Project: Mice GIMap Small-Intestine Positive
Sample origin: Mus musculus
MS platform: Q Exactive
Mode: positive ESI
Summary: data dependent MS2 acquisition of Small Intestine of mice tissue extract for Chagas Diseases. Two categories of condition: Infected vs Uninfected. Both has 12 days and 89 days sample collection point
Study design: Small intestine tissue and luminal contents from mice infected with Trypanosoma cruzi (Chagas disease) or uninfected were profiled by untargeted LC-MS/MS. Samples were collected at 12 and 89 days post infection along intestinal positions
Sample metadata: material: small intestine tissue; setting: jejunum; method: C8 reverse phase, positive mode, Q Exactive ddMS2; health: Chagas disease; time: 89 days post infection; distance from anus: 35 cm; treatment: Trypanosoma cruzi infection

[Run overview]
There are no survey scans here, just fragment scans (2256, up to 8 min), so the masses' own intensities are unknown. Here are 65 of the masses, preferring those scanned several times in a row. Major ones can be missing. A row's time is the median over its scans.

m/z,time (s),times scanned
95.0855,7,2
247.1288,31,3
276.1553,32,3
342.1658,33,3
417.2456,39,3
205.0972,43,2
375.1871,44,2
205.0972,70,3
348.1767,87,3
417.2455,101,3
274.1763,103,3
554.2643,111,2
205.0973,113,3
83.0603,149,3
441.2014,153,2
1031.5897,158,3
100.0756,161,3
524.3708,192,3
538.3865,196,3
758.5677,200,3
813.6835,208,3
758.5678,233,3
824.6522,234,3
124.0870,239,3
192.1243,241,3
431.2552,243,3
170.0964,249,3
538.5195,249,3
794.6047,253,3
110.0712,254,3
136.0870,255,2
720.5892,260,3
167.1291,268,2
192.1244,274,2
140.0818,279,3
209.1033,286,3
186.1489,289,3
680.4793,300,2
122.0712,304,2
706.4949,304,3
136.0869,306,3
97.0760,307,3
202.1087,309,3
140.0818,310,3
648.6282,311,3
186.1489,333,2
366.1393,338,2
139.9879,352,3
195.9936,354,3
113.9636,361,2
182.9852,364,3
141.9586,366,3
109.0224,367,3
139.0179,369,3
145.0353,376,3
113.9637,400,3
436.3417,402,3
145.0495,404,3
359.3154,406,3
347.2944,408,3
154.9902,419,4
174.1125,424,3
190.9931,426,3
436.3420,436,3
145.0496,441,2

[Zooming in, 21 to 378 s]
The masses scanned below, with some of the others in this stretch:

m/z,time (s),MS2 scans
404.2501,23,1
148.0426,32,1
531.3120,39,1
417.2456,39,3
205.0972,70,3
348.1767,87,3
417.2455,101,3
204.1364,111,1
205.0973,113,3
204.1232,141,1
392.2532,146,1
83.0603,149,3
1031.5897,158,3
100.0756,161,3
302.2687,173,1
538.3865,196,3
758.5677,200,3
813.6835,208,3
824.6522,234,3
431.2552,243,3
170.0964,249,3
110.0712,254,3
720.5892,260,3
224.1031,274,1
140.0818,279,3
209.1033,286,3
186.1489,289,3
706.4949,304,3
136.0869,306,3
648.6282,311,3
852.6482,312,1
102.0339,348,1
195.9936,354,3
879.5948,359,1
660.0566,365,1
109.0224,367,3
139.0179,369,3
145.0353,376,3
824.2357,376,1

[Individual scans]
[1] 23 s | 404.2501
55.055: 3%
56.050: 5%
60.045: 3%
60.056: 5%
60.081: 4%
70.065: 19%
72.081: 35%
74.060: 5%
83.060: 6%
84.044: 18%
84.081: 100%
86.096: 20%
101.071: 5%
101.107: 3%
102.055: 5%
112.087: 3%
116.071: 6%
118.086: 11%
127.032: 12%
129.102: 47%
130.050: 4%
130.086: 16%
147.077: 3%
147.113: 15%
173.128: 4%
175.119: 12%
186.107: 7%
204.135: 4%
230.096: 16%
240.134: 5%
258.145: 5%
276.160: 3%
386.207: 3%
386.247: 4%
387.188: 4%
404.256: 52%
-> Low-mass fragments fit 147.113 C6H15N2O2+, 130.086 C6H12NO2+, 129.102 C6H13N2O+, 118.086 C5H12NO2+, 116.071 C5H10NO2+, 86.096 C5H12N+, 84.081 C5H10N+, 84.044 C4H6NO+, 83.060 C4H7N2+, 72.081 C4H10N+, 70.065 C4H8N+. Often a marker: 86.096 (leucine or isoleucine immonium), 84.081 (lysine or pipecolate immonium), 84.044 (glutamate or glutamine fragment); isomers are possible. Formula candidates: C17H34N5O6+, score 0.08. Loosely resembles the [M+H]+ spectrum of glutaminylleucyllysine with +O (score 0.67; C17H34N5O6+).

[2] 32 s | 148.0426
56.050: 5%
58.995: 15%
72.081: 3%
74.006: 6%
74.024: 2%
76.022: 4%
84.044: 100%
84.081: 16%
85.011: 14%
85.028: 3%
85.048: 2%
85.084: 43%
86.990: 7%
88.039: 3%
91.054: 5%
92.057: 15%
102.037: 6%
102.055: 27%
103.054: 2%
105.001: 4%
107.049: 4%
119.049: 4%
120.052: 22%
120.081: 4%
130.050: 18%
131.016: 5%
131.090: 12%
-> Tentative composition C5H10NO2S+. This spectrum alone may not be enough to confirm it. Confidence 0.84.
Peak formulas, by exact mass:
  m/z 56.050 C3H6N+ loss of C2H4O2S
  m/z 58.995 C2H3S+ loss of C3H7NO2
  m/z 74.006 C2H4NS+ loss of C3H6O2
  m/z 84.044 C4H6NO+ loss of CH4OS
  m/z 84.081 C5H10N+ loss of O2S
  m/z 85.011 C4H5S+ loss of CH5NO2
  m/z 86.990 C3H3OS+ loss of C2H7NO
  m/z 102.037 C4H8NS+ loss of CH2O2
  m/z 102.055 C4H8NO2+ loss of CH2S
  m/z 105.001 C3H5O2S+ loss of C2H5N
  m/z 131.016 C5H7O2S+ loss of NH3

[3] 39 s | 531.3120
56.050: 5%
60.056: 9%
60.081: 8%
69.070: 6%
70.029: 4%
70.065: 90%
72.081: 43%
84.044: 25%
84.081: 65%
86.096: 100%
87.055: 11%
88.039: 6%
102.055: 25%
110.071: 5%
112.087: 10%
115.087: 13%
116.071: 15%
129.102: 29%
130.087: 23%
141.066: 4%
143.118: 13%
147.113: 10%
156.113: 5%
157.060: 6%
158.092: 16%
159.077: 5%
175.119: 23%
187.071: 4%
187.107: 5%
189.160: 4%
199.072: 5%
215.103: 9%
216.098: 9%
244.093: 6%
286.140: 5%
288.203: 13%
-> Low-mass fragments fit 158.092 C6H12N3O2+, 157.060 C6H9N2O3+, 147.113 C6H15N2O2+, 143.118 C7H15N2O+, 130.087 C6H12NO2+, 129.102 C6H13N2O+, 116.071 C5H10NO2+, 115.087 C5H11N2O+, 112.087 C5H10N3+, 110.071 C5H8N3+, 102.055 C4H8NO2+, 88.039 C3H6NO2+, 87.055 C3H7N2O+, 86.096 C5H12N+, 84.081 C5H10N+, 84.044 C4H6NO+, 72.081 C4H10N+, 70.065 C4H8N+, 69.070 C5H9+, 60.081 C3H10N+. Often a marker: 86.096 (leucine or isoleucine immonium), 84.081 (lysine or pipecolate immonium), 84.044 (glutamate or glutamine fragment); isomers are possible.

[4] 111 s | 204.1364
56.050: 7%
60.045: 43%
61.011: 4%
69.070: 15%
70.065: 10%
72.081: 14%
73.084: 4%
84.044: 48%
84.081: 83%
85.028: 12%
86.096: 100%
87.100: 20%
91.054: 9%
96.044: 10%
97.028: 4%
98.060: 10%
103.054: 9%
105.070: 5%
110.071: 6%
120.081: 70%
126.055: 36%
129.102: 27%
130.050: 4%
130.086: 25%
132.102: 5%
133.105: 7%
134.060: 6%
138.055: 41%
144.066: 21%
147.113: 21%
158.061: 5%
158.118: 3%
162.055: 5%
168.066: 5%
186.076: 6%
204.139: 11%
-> Low-mass fragments fit 144.066 C6H10NO3+, 120.081 C8H10N+, 98.060 C5H8NO+, 96.044 C5H6NO+, 91.054 C7H7+, 86.096 C5H12N+, 84.081 C5H10N+, 84.044 C4H6NO+, 72.081 C4H10N+, 70.065 C4H8N+, 69.070 C5H9+, 60.045 C2H6NO+, 56.050 C3H6N+. Often a marker: 120.081 (phenylalanine immonium), 86.096 (leucine or isoleucine immonium), 84.081 (lysine or pipecolate immonium); isomers are possible.

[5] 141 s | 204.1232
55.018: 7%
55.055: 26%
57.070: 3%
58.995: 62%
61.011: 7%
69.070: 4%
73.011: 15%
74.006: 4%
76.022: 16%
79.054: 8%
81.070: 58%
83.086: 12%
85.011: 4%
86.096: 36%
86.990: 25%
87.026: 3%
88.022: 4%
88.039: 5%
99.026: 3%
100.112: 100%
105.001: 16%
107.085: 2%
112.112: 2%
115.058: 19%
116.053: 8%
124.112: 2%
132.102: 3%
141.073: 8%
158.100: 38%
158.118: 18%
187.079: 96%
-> Tentative composition C9H18NO4+.

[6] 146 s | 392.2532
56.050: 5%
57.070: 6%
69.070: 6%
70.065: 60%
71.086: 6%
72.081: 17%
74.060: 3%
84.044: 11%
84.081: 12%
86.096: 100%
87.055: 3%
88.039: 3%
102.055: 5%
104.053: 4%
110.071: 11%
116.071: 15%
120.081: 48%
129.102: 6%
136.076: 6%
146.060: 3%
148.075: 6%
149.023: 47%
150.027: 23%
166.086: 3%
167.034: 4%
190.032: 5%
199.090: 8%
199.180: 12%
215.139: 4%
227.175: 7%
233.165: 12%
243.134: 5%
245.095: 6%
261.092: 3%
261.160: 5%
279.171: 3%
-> Likely formula C21H33N3O4 ([M+H]+, ion C21H34N3O4+). Confidence 0.95.
Ranked candidates for C21H33N3O4 [M+H]+:
  Ile-Phe-Ile, CCC(C)C(N)C(=O)NC(Cc1ccccc1)C(=O)NC(C(=O)O)C(C)CC 9%
  Leu-Phe-Ile, CCC(C)C(NC(=O)C(Cc1ccccc1)NC(=O)C(N)CC(C)C)C(=O)O 7%
  Leu-Phe-Leu, CC(C)CC(N)C(=O)NC(Cc1ccccc1)C(=O)NC(CC(C)C)C(=O)O 5%
  Ile-Phe-Leu, CCC(C)C(N)C(=O)NC(Cc1ccccc1)C(=O)NC(CC(C)C)C(=O)O 3%
  something else 76%
Peak formulas, by exact mass:
  m/z 56.050 C3H6N+
  m/z 57.070 C4H9+
  m/z 69.070 C5H9+
  m/z 70.065 C4H8N+
  m/z 71.086 C5H11+
  m/z 72.081 C4H10N+
  m/z 84.044 C4H6NO+
  m/z 84.081 C5H10N+
  m/z 86.096 C5H12N+
  m/z 102.055 C4H8NO2+
  m/z 110.071 C5H8N3+
  m/z 116.071 C5H10NO2+
  m/z 120.081 C8H10N+
  m/z 129.102 C6H13N2O+
  m/z 136.076 C8H10NO+
  m/z 148.075 C9H10NO+
  m/z 149.023 C8H5O3+
  m/z 199.180 C11H23N2O+ loss of C10H11NO3
  m/z 227.175 C12H23N2O2+ loss of C9H11NO2
  m/z 233.165 C14H21N2O+ loss of C7H13NO3
  m/z 243.134 C11H19N2O4+ loss of C10H15N
  m/z 261.160 C15H21N2O2+ loss of C6H13NO2

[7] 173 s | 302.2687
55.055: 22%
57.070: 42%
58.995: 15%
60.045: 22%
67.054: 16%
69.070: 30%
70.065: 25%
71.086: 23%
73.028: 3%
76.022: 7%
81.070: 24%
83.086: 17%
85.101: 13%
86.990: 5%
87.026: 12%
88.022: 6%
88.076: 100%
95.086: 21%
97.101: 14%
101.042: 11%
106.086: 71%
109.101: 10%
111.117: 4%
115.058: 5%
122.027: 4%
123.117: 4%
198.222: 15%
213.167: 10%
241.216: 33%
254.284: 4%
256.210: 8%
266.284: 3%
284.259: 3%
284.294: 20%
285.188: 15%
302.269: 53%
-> Tentative composition C17H36NO3+. A better scan would help confirm this. Confidence 0.76.
Ranked candidates for C17H35NO3 [M+H]+:
  N,N-bis(2-hydroxyethyl)tridecanamide, CCCCCCCCCCCCC(=O)N(CCO)CCO 18%
  something else 82%
Peak formulas, by exact mass:
  m/z 55.055 C4H7+
  m/z 57.070 C4H9+
  m/z 60.045 C2H6NO+
  m/z 67.054 C5H7+
  m/z 69.070 C5H9+
  m/z 70.065 C4H8N+
  m/z 71.086 C5H11+
  m/z 81.070 C6H9+
  m/z 83.086 C6H11+
  m/z 85.101 C6H13+
  m/z 88.076 C4H10NO+
  m/z 95.086 C7H11+
  m/z 97.101 C7H13+
  m/z 106.086 C4H12NO2+ loss of C13H24O
  m/z 109.101 C8H13+
  m/z 111.117 C8H15+ loss of C9H21NO3
  m/z 123.117 C9H15+
  m/z 198.222 C13H28N+ loss of C4H8O3
  m/z 241.216 C15H29O2+ loss of C2H7NO
  m/z 302.269 C17H36NO3+ (precursor)

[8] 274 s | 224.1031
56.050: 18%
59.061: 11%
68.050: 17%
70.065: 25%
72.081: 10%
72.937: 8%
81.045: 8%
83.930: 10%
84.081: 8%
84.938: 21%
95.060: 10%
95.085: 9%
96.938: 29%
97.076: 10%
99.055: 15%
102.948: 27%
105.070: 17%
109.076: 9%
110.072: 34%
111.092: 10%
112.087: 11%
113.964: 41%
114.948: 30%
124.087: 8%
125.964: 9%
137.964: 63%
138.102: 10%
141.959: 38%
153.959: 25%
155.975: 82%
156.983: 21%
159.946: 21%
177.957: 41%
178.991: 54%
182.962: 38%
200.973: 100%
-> Losses from the precursor: C5H7NO3 to 95.060. Low-mass fragments fit 138.102 C7H12N3+, 124.087 C6H10N3+, 112.087 C5H10N3+, 111.092 C6H11N2+, 110.072 C5H8N3+, 109.076 C6H9N2+, 105.070 C8H9+, 99.055 C4H7N2O+, 97.076 C5H9N2+, 95.085 C7H11+, 95.060 C5H7N2+, 84.081 C5H10N+, 81.045 C4H5N2+, 72.081 C4H10N+, 70.065 C4H8N+, 68.050 C4H6N+, 59.061 C2H7N2+, 56.050 C3H6N+. Often a marker: 110.072 (histidine immonium), 70.065 (proline immonium); isomers are possible.

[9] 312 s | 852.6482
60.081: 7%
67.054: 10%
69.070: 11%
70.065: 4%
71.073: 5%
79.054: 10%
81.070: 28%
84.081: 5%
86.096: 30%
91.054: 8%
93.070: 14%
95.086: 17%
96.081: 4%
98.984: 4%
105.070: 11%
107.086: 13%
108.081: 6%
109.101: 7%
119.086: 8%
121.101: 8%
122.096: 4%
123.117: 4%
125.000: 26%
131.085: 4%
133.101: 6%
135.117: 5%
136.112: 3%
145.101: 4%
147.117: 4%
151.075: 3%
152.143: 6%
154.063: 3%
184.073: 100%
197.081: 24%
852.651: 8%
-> Tentative composition C49H91NO8P+. This spectrum alone may not be enough to confirm it. Confidence 0.68.
Peak formulas, by exact mass:
  m/z 60.081 C3H10N+
  m/z 67.054 C5H7+
  m/z 69.070 C5H9+
  m/z 79.054 C6H7+
  m/z 81.070 C6H9+
  m/z 84.081 C5H10N+
  m/z 86.096 C5H12N+
  m/z 91.054 C7H7+
  m/z 93.070 C7H9+
  m/z 95.086 C7H11+
  m/z 105.070 C8H9+
  m/z 107.086 C8H11+
  m/z 108.081 C7H10N+
  m/z 109.101 C8H13+
  m/z 119.086 C9H11+
  m/z 121.101 C9H13+
  m/z 123.117 C9H15+
  m/z 125.000 C2H6O4P+
  m/z 133.101 C10H13+
  m/z 135.117 C10H15+
  m/z 145.101 C11H13+
  m/z 147.117 C11H15+
  m/z 152.143 C10H18N+
  m/z 184.073 C5H15NO4P+
  m/z 197.081 C10H13O4+
  m/z 852.651 C49H91NO8P+ (precursor)

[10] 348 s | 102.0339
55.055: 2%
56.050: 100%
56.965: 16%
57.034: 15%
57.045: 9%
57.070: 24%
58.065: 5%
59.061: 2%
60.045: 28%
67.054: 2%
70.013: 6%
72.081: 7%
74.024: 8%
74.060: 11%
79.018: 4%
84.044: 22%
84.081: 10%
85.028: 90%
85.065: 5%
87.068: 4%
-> Not annotated.

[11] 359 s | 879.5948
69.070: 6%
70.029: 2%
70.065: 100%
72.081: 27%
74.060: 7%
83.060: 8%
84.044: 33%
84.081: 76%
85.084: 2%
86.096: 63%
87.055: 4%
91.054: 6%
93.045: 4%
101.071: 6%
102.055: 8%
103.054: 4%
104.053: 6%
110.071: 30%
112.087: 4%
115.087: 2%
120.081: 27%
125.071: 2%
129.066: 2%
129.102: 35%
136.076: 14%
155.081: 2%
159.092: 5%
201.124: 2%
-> Low-mass fragments fit 159.092 C10H11N2+, 136.076 C8H10NO+, 129.102 C6H13N2O+, 120.081 C8H10N+, 110.071 C5H8N3+, 102.055 C4H8NO2+, 101.071 C4H9N2O+, 91.054 C7H7+, 86.096 C5H12N+, 84.081 C5H10N+, 84.044 C4H6NO+, 83.060 C4H7N2+, 74.060 C3H8NO+, 72.081 C4H10N+, 70.065 C4H8N+, 69.070 C5H9+. Often a marker: 120.081 (phenylalanine immonium), 110.071 (histidine immonium), 86.096 (leucine or isoleucine immonium); isomers are possible.

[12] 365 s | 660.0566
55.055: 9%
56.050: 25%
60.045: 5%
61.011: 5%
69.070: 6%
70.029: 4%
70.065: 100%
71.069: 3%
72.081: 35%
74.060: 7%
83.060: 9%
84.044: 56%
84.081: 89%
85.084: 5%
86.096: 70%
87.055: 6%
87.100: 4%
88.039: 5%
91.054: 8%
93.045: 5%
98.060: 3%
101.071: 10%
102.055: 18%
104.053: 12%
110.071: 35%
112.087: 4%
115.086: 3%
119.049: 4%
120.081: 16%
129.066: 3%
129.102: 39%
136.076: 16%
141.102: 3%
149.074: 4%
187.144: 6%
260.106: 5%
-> Low-mass fragments fit 136.076 C8H10NO+, 129.102 C6H13N2O+, 120.081 C8H10N+, 110.071 C5H8N3+, 102.055 C4H8NO2+, 101.071 C4H9N2O+, 91.054 C7H7+, 88.039 C3H6NO2+, 87.055 C3H7N2O+, 86.096 C5H12N+, 84.081 C5H10N+, 84.044 C4H6NO+, 83.060 C4H7N2+, 74.060 C3H8NO+, 72.081 C4H10N+, 70.065 C4H8N+, 69.070 C5H9+, 56.050 C3H6N+, 55.055 C4H7+. Often a marker: 136.076 (tyrosine immonium), 120.081 (phenylalanine immonium), 110.071 (histidine immonium); isomers are possible.

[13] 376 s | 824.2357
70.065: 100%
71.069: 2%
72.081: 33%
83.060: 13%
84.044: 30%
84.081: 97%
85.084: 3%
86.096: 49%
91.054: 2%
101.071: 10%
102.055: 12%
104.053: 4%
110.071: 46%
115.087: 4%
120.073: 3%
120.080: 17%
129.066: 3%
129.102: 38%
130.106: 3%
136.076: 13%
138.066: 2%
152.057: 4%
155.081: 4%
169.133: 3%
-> Low-mass fragments fit 136.076 C8H10NO+, 129.102 C6H13N2O+, 120.080 C8H10N+, 110.071 C5H8N3+, 102.055 C4H8NO2+, 101.071 C4H9N2O+, 86.096 C5H12N+, 84.081 C5H10N+, 84.044 C4H6NO+, 83.060 C4H7N2+, 72.081 C4H10N+, 70.065 C4H8N+. Often a marker: 120.080 (phenylalanine immonium), 110.071 (histidine immonium), 86.096 (leucine or isoleucine immonium); isomers are possible.

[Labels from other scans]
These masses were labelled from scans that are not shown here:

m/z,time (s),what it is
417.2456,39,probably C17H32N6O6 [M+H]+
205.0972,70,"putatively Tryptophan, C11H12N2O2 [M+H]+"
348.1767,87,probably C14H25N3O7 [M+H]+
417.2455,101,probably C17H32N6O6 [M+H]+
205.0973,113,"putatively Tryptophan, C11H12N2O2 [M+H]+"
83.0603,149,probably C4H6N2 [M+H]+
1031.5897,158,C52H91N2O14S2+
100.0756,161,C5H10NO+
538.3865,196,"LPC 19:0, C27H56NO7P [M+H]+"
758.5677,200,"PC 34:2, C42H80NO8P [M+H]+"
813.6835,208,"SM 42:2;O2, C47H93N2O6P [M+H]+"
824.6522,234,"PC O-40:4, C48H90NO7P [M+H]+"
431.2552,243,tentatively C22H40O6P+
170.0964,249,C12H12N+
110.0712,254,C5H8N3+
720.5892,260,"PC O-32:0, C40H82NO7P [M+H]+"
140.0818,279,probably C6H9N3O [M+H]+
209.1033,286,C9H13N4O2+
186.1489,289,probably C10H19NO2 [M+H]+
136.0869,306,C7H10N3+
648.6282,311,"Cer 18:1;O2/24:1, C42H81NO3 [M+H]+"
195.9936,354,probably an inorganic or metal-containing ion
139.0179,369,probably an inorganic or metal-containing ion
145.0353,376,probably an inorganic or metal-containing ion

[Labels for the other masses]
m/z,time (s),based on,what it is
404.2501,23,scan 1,not assigned
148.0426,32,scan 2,tentatively C5H10NO2S+
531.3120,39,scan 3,not assigned
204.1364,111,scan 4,not assigned
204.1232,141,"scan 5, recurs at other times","tentatively C9H18NO4+ (perhaps background, or a peak's tail)"
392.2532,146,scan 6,probably C21H33N3O4 [M+H]+
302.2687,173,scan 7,tentatively C17H36NO3+
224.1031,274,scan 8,not assigned
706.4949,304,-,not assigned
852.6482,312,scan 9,tentatively C49H91NO8P+
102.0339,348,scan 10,not assigned
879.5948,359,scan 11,not assigned
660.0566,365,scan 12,not assigned
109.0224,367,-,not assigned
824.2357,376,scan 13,not assigned